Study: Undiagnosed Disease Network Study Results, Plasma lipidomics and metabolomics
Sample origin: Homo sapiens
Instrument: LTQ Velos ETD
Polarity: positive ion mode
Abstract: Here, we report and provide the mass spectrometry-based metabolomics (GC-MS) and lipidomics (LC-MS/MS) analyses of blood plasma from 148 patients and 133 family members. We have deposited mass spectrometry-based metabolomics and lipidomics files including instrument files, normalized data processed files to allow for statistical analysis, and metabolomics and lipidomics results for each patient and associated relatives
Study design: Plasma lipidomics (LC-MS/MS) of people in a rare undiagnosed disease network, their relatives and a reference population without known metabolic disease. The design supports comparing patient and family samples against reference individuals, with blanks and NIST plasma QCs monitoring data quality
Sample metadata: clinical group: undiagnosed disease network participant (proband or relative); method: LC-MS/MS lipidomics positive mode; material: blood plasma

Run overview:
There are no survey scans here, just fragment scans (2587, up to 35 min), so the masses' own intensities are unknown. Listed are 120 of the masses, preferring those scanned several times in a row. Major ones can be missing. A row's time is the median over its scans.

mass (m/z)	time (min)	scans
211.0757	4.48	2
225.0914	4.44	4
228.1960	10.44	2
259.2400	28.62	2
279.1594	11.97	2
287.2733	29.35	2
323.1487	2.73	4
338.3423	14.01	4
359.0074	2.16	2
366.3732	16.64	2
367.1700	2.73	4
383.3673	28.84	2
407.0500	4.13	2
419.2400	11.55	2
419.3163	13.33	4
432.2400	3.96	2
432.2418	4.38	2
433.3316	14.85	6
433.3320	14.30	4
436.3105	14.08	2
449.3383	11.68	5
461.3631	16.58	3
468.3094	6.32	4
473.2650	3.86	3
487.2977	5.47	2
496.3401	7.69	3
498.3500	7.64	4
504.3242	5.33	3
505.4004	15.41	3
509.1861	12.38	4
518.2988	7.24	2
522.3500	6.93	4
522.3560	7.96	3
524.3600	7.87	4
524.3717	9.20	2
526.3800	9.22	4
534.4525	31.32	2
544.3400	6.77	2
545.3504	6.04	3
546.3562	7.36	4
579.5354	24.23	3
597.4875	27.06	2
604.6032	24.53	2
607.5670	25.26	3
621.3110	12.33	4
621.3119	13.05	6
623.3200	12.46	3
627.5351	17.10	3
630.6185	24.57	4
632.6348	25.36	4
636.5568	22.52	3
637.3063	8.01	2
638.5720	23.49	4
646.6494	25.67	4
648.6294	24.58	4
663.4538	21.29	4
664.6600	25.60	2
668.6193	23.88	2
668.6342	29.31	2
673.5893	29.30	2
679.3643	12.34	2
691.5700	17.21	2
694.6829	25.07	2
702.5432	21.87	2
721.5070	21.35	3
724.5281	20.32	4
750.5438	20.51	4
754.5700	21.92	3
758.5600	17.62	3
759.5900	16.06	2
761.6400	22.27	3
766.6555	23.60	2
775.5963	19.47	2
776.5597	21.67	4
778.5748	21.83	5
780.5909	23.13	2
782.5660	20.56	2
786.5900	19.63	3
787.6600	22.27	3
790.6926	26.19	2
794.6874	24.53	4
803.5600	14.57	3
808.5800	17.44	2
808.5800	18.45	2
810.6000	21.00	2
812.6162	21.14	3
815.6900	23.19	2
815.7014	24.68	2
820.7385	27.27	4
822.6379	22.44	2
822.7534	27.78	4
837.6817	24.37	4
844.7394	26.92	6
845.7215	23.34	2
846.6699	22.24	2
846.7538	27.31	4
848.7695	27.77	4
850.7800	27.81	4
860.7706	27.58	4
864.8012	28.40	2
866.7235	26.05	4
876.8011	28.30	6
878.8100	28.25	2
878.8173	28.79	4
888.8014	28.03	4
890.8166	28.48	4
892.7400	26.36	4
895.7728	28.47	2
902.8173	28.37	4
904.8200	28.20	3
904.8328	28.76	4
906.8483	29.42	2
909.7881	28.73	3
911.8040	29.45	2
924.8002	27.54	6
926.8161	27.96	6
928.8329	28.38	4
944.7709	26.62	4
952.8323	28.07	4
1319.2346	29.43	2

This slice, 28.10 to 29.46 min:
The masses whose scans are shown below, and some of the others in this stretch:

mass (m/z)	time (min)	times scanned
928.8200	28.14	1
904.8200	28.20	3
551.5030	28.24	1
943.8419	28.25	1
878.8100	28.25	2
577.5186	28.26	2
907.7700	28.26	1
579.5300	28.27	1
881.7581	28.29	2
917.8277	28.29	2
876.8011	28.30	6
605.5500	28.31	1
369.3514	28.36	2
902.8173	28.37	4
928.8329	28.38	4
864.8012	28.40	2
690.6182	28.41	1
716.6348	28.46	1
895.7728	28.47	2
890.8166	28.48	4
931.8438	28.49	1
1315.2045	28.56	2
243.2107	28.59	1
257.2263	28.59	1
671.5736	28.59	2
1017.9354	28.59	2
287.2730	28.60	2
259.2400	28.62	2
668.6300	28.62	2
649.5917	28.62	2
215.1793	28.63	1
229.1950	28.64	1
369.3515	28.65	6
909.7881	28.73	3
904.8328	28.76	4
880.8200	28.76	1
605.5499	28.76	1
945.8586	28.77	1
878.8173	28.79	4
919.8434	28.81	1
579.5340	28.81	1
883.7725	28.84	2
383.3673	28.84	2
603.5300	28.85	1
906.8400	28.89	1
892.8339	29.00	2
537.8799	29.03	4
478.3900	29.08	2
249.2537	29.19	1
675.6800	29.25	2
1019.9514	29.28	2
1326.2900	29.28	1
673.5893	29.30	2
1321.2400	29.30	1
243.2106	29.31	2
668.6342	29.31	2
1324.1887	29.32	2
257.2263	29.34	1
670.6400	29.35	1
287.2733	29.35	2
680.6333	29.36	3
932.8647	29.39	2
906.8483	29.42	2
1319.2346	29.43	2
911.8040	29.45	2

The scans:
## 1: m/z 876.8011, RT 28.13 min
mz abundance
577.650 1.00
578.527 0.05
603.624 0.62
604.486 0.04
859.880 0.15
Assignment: Composition C55H106NO6+; not identified further. A better scan would help confirm this.

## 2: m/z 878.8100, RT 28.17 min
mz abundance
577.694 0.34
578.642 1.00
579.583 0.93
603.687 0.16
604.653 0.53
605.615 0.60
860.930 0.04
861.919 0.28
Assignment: Tentative composition C55H106NO6+. The selected precursor is its M+2 isotope peak.

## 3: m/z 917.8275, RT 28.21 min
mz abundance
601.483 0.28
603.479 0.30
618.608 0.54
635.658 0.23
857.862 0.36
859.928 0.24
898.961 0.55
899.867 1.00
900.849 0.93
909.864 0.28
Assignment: Tentative composition C57H109N2O6+. This ion alone may not settle the call. Some main peaks are unassigned, so the spectrum may be mixed.

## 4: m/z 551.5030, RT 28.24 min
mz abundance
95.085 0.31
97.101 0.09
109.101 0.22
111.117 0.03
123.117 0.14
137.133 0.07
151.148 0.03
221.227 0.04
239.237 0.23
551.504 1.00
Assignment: Composition C35H67O4+; not identified further.
Peak assignments: 95.085 C7H11+ | 97.101 C7H13+ | 109.101 C8H13+ | 111.117 C8H15+ | 123.117 C9H15+ | 137.133 C10H17+ | 151.148 C11H19+ | 221.227 C16H29+ | 239.237 C16H31O+ | 551.504 precursor

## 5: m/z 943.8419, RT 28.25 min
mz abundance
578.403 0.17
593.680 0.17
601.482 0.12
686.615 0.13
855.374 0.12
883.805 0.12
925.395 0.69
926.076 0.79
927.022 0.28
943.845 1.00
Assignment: Tentative composition C59H111N2O6+. This ion alone may not settle the call.

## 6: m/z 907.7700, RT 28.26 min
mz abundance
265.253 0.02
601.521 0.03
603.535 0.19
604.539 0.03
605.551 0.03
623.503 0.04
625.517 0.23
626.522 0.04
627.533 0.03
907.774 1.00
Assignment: Ion C57H104NaO6+, likely [M+Na]+ of C57H104O6; structure open.
Peak assignments: 265.253 C18H33O+ | 601.521 C39H69O4+ | 623.503 C39H68NaO4+ | 907.774 precursor

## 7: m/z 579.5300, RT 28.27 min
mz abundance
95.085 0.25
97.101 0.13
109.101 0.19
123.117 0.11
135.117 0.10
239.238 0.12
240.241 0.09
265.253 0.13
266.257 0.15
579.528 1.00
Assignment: Small ions: 135.117 C10H15+, 123.117 C9H15+, 109.101 C8H13+, 97.101 C7H13+, 95.085 C7H11+. No formula scored well. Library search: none.

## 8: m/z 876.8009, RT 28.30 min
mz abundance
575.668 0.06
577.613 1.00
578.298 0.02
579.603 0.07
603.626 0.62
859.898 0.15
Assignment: Composition C55H106NO6+; not identified further. A better scan would help confirm this.

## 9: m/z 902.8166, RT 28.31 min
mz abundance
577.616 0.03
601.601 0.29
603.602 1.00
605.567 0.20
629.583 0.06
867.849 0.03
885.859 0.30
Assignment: Tentative composition C57H108NO6+. A better scan would help confirm this.

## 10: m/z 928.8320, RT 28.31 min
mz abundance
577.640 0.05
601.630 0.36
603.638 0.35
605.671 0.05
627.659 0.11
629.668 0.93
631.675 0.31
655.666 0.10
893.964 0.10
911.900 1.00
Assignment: Composition C59H110NO6+; not identified further. A better scan would help confirm this.

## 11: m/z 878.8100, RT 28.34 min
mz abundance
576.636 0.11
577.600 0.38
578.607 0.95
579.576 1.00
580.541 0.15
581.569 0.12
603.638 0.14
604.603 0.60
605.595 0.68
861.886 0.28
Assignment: Composition C55H106NO6+; not identified further. The selected precursor is its M+2 isotope peak.

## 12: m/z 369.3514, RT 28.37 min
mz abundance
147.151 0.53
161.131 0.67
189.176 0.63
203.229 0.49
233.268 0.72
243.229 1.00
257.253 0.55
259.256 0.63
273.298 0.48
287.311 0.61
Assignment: Composition C27H45+; not identified further. A better scan would help confirm this. Some main peaks are unassigned, so the spectrum may be mixed.

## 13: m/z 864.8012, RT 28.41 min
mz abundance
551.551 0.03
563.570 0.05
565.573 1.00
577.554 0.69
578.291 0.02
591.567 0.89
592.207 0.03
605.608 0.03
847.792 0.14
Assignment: Tentative composition C54H106NO6+.

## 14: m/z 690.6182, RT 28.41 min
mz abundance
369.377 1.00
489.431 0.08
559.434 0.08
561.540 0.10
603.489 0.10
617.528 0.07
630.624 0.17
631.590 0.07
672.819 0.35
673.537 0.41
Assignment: Tentative composition C47H80NO2+. Some main peaks are unassigned, so the spectrum may be mixed.

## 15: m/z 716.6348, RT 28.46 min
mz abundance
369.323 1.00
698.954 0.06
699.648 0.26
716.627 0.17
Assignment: Tentative composition C49H82NO2+. A better scan would help confirm this. Some main peaks are unassigned, so the spectrum may be mixed.

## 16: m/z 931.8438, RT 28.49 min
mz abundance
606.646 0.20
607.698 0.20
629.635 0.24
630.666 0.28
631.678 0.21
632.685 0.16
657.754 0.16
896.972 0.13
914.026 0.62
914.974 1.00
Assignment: Tentative composition C58H111N2O6+. This ion alone may not settle the call.

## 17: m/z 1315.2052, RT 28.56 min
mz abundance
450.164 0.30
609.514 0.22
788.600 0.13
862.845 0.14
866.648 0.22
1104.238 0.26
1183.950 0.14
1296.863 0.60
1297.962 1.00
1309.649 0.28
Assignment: Composition C90H156NO4+; not identified further. This ion alone may not settle the call.

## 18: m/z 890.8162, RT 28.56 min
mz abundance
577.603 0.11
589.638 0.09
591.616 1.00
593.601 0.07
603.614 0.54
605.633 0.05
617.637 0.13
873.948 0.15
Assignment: Composition C56H108NO6+; not identified further. A better scan would help confirm this.

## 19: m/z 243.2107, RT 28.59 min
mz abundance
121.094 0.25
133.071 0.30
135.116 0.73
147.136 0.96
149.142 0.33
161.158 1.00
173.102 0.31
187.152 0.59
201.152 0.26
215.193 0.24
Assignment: Composition C18H27+; not identified further. A better scan would help confirm this. Some main peaks are unassigned, so the spectrum may be mixed.

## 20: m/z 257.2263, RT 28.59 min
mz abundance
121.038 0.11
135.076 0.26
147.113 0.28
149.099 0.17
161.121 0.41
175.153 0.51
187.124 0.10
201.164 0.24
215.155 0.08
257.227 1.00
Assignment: Composition C19H29+; not identified further. A better scan would help confirm this. Some main peaks are unassigned, so the spectrum may be mixed.

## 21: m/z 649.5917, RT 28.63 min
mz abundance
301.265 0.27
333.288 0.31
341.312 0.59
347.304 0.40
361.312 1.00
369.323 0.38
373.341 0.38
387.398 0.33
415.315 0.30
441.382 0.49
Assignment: Tentative composition C45H77O2+.

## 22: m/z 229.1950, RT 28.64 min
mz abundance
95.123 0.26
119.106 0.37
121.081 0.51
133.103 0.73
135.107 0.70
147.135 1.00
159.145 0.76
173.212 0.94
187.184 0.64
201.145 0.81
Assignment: Neutral losses: C2H2O to 187.184. No formula scored well. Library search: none.

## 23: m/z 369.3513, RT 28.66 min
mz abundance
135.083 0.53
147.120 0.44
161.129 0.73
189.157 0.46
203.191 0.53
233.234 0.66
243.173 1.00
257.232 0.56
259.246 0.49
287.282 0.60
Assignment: Composition C27H45+; not identified further. A better scan would help confirm this. Some main peaks are unassigned, so the spectrum may be mixed.

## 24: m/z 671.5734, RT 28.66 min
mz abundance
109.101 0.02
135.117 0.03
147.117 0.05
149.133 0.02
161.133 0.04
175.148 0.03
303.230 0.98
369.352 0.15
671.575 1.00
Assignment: C45H76O2, [M+Na]+: CE 18:2 or an isomer (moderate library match). The chain is known only by its carbons and double bonds.
Peak assignments: 161.133 C12H17+ | 303.230 C18H32NaO2+ | 369.352 C27H45+ | 671.575 precursor

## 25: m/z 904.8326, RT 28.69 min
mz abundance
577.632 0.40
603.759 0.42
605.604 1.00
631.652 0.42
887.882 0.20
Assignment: Composition C57H110NO6+; not identified further. A better scan would help confirm this.

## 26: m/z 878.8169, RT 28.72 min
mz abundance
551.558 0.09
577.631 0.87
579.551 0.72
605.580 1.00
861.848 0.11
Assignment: Composition C55H108NO6+; not identified further. A better scan would help confirm this.

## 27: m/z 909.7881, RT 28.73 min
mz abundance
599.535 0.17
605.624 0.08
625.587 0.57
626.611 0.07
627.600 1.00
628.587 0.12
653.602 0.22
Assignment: Composition C57H106NaO6+; not identified further. A better scan would help confirm this.

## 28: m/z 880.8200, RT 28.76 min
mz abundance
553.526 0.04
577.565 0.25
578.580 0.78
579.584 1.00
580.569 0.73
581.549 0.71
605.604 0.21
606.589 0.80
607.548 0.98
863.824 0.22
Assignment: Tentative composition C55H108NO6+. The selected precursor is its M+2 isotope peak.

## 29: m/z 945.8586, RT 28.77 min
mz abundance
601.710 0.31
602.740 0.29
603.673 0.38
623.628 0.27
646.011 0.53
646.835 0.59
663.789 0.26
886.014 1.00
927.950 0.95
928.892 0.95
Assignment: Tentative composition C59H113N2O6+. This ion alone may not settle the call.

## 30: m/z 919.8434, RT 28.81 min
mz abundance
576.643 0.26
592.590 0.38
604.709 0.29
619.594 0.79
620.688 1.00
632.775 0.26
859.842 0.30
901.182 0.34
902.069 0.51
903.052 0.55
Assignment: Tentative composition C57H111N2O6+. This ion alone may not settle the call.

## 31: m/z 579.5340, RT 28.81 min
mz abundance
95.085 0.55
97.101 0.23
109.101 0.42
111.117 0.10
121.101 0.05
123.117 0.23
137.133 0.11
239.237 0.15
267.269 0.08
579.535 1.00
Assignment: Tentative composition C37H71O4+.
Peak assignments: 95.085 C7H11+ | 97.101 C7H13+ | 109.101 C8H13+ | 111.117 C8H15+ | 121.101 C9H13+ | 123.117 C9H15+ | 137.133 C10H17+ | 239.237 C16H31O+ | 267.269 C18H35O+ | 579.535 precursor

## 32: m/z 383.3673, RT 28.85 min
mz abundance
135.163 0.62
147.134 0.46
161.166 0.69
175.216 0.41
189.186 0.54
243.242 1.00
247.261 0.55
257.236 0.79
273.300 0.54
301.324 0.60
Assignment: Composition C28H47+; not identified further. A better scan would help confirm this.

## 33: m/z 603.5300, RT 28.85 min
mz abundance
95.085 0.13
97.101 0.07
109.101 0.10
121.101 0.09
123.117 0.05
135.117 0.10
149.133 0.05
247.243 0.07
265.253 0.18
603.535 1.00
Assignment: Small ions: 149.133 C11H17+, 135.117 C10H15+, 123.117 C9H15+, 121.101 C9H13+, 109.101 C8H13+, 97.101 C7H13+, 95.085 C7H11+. No formula scored well. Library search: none.

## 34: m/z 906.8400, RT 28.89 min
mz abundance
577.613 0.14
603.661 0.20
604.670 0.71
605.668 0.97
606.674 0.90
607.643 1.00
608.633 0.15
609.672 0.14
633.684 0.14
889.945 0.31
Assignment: Tentative composition C57H110NO6+. The selected precursor is its M+2 isotope peak.

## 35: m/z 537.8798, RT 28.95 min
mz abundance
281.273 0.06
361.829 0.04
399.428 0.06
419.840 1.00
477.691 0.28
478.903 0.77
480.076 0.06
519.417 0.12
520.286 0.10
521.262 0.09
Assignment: Reads as inorganic or metal-containing ion. A better scan would help confirm this.

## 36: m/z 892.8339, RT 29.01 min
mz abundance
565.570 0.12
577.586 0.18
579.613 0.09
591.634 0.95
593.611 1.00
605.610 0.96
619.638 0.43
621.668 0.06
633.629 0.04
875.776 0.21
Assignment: Tentative composition C56H110NO6+. A better scan would help confirm this.
Peak assignments: 619.638 C42H83O2+

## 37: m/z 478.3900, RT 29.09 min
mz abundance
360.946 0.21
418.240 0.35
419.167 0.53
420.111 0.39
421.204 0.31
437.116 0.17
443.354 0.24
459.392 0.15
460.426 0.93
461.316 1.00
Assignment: Tentative composition C29H52NO4+. A better scan would help confirm this.

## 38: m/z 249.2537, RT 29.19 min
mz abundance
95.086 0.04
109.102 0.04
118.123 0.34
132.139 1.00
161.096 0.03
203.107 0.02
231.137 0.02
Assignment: Small ions: 132.139 C7H18NO+, 118.123 C6H16NO+. No formula scored well. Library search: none.

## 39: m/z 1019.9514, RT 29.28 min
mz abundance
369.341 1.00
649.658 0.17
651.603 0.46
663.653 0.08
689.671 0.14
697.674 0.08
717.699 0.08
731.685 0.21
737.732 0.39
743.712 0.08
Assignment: Tentative composition C72H123O2+. A better scan would help confirm this. Some main peaks are unassigned, so the spectrum may be mixed.

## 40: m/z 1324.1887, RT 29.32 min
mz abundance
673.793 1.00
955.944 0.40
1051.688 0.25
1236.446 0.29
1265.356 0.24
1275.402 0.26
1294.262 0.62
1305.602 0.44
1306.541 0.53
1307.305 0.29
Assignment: Tentative composition C90H156NaO4+. This ion alone may not settle the call.

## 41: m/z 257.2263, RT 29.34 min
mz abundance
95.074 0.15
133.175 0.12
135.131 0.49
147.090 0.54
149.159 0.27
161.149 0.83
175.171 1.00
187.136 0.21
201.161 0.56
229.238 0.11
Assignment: Composition C19H29+; not identified further. A better scan would help confirm this. Some main peaks are unassigned, so the spectrum may be mixed.

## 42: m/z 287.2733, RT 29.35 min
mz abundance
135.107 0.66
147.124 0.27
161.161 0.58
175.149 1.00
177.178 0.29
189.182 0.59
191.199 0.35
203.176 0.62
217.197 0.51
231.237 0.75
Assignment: Composition C21H35+; not identified further. A better scan would help confirm this.

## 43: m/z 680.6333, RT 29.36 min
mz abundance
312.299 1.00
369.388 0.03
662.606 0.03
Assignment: Tentative composition C46H82NO2+. A better scan would help confirm this.

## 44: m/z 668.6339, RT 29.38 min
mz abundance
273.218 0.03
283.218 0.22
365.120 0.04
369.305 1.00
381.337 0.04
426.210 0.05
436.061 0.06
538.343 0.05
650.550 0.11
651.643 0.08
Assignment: Composition C45H82NO2+; not identified further. A better scan would help confirm this.

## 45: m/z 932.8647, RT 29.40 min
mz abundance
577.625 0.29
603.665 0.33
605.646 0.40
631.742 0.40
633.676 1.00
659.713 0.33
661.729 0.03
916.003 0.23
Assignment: Tentative composition C59H114NO6+.

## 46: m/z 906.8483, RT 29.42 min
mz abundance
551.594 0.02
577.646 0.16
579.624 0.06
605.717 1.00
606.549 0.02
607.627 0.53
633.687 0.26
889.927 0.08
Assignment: Tentative composition C57H112NO6+. A better scan would help confirm this.

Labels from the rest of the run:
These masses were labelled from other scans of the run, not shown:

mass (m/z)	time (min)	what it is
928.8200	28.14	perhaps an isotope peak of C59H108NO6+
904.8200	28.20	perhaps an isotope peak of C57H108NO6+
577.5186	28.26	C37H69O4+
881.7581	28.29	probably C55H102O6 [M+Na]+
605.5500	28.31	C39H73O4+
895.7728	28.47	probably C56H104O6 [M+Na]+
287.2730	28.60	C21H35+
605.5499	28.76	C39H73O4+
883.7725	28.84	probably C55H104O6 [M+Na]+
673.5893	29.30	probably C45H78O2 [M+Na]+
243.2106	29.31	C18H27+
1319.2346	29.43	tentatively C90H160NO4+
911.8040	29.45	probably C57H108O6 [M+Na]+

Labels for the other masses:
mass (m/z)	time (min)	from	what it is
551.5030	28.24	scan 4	C35H67O4+
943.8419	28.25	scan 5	tentatively C59H111N2O6+
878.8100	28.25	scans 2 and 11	perhaps an isotope peak of C55H106NO6+
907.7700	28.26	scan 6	probably C57H104O6 [M+Na]+
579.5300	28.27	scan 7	unknown
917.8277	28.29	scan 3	tentatively C57H109N2O6+ (the spectrum may be mixed)
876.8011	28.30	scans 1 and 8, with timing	probably [M+NH4]+ of the molecule that gives 881.7581 (C55H102O6)
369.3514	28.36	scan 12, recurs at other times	probably C27H45+ (the spectrum may be mixed) (perhaps background, or a peak's tail)
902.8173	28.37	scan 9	tentatively C57H108NO6+
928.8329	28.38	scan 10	probably C59H110NO6+
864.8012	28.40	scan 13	tentatively C54H106NO6+
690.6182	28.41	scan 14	tentatively C47H80NO2+ (the spectrum may be mixed)
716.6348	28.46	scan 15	tentatively C49H82NO2+ (the spectrum may be mixed)
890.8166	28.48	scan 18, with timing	probably [M+NH4]+ of the molecule that gives 895.7728 (C56H104O6)
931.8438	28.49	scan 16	tentatively C58H111N2O6+
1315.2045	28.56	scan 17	probably C90H156NO4+
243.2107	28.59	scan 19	probably C18H27+ (the spectrum may be mixed)
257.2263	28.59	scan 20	probably C19H29+ (the spectrum may be mixed)
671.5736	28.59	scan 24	tentatively CE 18:2 or an isomer, C45H76O2 [M+Na]+
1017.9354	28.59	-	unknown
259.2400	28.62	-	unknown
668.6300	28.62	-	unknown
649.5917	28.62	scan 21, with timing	probably [M+H]+ of the molecule that gives 671.5736 (tentatively CE 18:2 or an isomer)
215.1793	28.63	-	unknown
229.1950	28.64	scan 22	unknown
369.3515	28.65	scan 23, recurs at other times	probably C27H45+ (the spectrum may be mixed) (perhaps background, or a peak's tail)
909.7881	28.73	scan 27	probably C57H106NaO6+
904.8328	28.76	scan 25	probably C57H110NO6+
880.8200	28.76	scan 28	perhaps an isotope peak of C55H108NO6+
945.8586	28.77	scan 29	tentatively C59H113N2O6+
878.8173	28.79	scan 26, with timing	probably [M+NH4]+ of the molecule that gives 883.7725 (C55H104O6)
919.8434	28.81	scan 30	tentatively C57H111N2O6+
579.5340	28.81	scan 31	tentatively C37H71O4+
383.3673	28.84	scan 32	probably C28H47+
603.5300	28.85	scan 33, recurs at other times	unknown (perhaps background, or a peak's tail)
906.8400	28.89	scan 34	perhaps an isotope peak of C57H110NO6+
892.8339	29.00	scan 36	tentatively C56H110NO6+
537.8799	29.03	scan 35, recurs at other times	probably an inorganic or metal-containing ion (perhaps background, or a peak's tail)
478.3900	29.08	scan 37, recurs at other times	tentatively C29H52NO4+ (perhaps background, or a peak's tail)
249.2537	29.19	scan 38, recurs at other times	unknown (perhaps background, or a peak's tail)
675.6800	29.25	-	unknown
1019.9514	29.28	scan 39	tentatively C72H123O2+ (the spectrum may be mixed)
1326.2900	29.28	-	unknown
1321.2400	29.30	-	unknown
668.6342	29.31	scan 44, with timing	probably [M+NH4]+ of the molecule that gives 673.5893 (C45H78O2)
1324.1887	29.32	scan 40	tentatively C90H156NaO4+
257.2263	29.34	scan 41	probably C19H29+ (the spectrum may be mixed)
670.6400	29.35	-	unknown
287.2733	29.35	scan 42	probably C21H35+
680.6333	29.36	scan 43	tentatively C46H82NO2+
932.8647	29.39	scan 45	tentatively C59H114NO6+
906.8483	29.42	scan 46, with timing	probably [M+NH4]+ of the molecule that gives 911.8040 (C57H108O6)

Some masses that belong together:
- At 28.29 min, 2 masses probably come from one molecule, C55H102O6: 881.7581 [M+Na]+ and 876.8011 [M+NH4]+.
- At 28.47 min, 2 masses probably come from one molecule, C56H104O6: 895.7728 [M+Na]+ and 890.8166 [M+NH4]+.
- At 28.59 min, 2 masses probably come from one molecule, tentatively CE 18:2 or an isomer (C45H76O2): 671.5736 [M+Na]+ and 649.5917 [M+H]+.
- At 28.84 min, 2 masses probably come from one molecule, C55H104O6: 883.7725 [M+Na]+ and 878.8173 [M+NH4]+.
- At 29.30 min, 2 masses probably come from one molecule, C45H78O2: 673.5893 [M+Na]+ and 668.6342 [M+NH4]+.
- At 29.45 min, 2 masses probably come from one molecule, C57H108O6: 911.8040 [M+Na]+ and 906.8483 [M+NH4]+.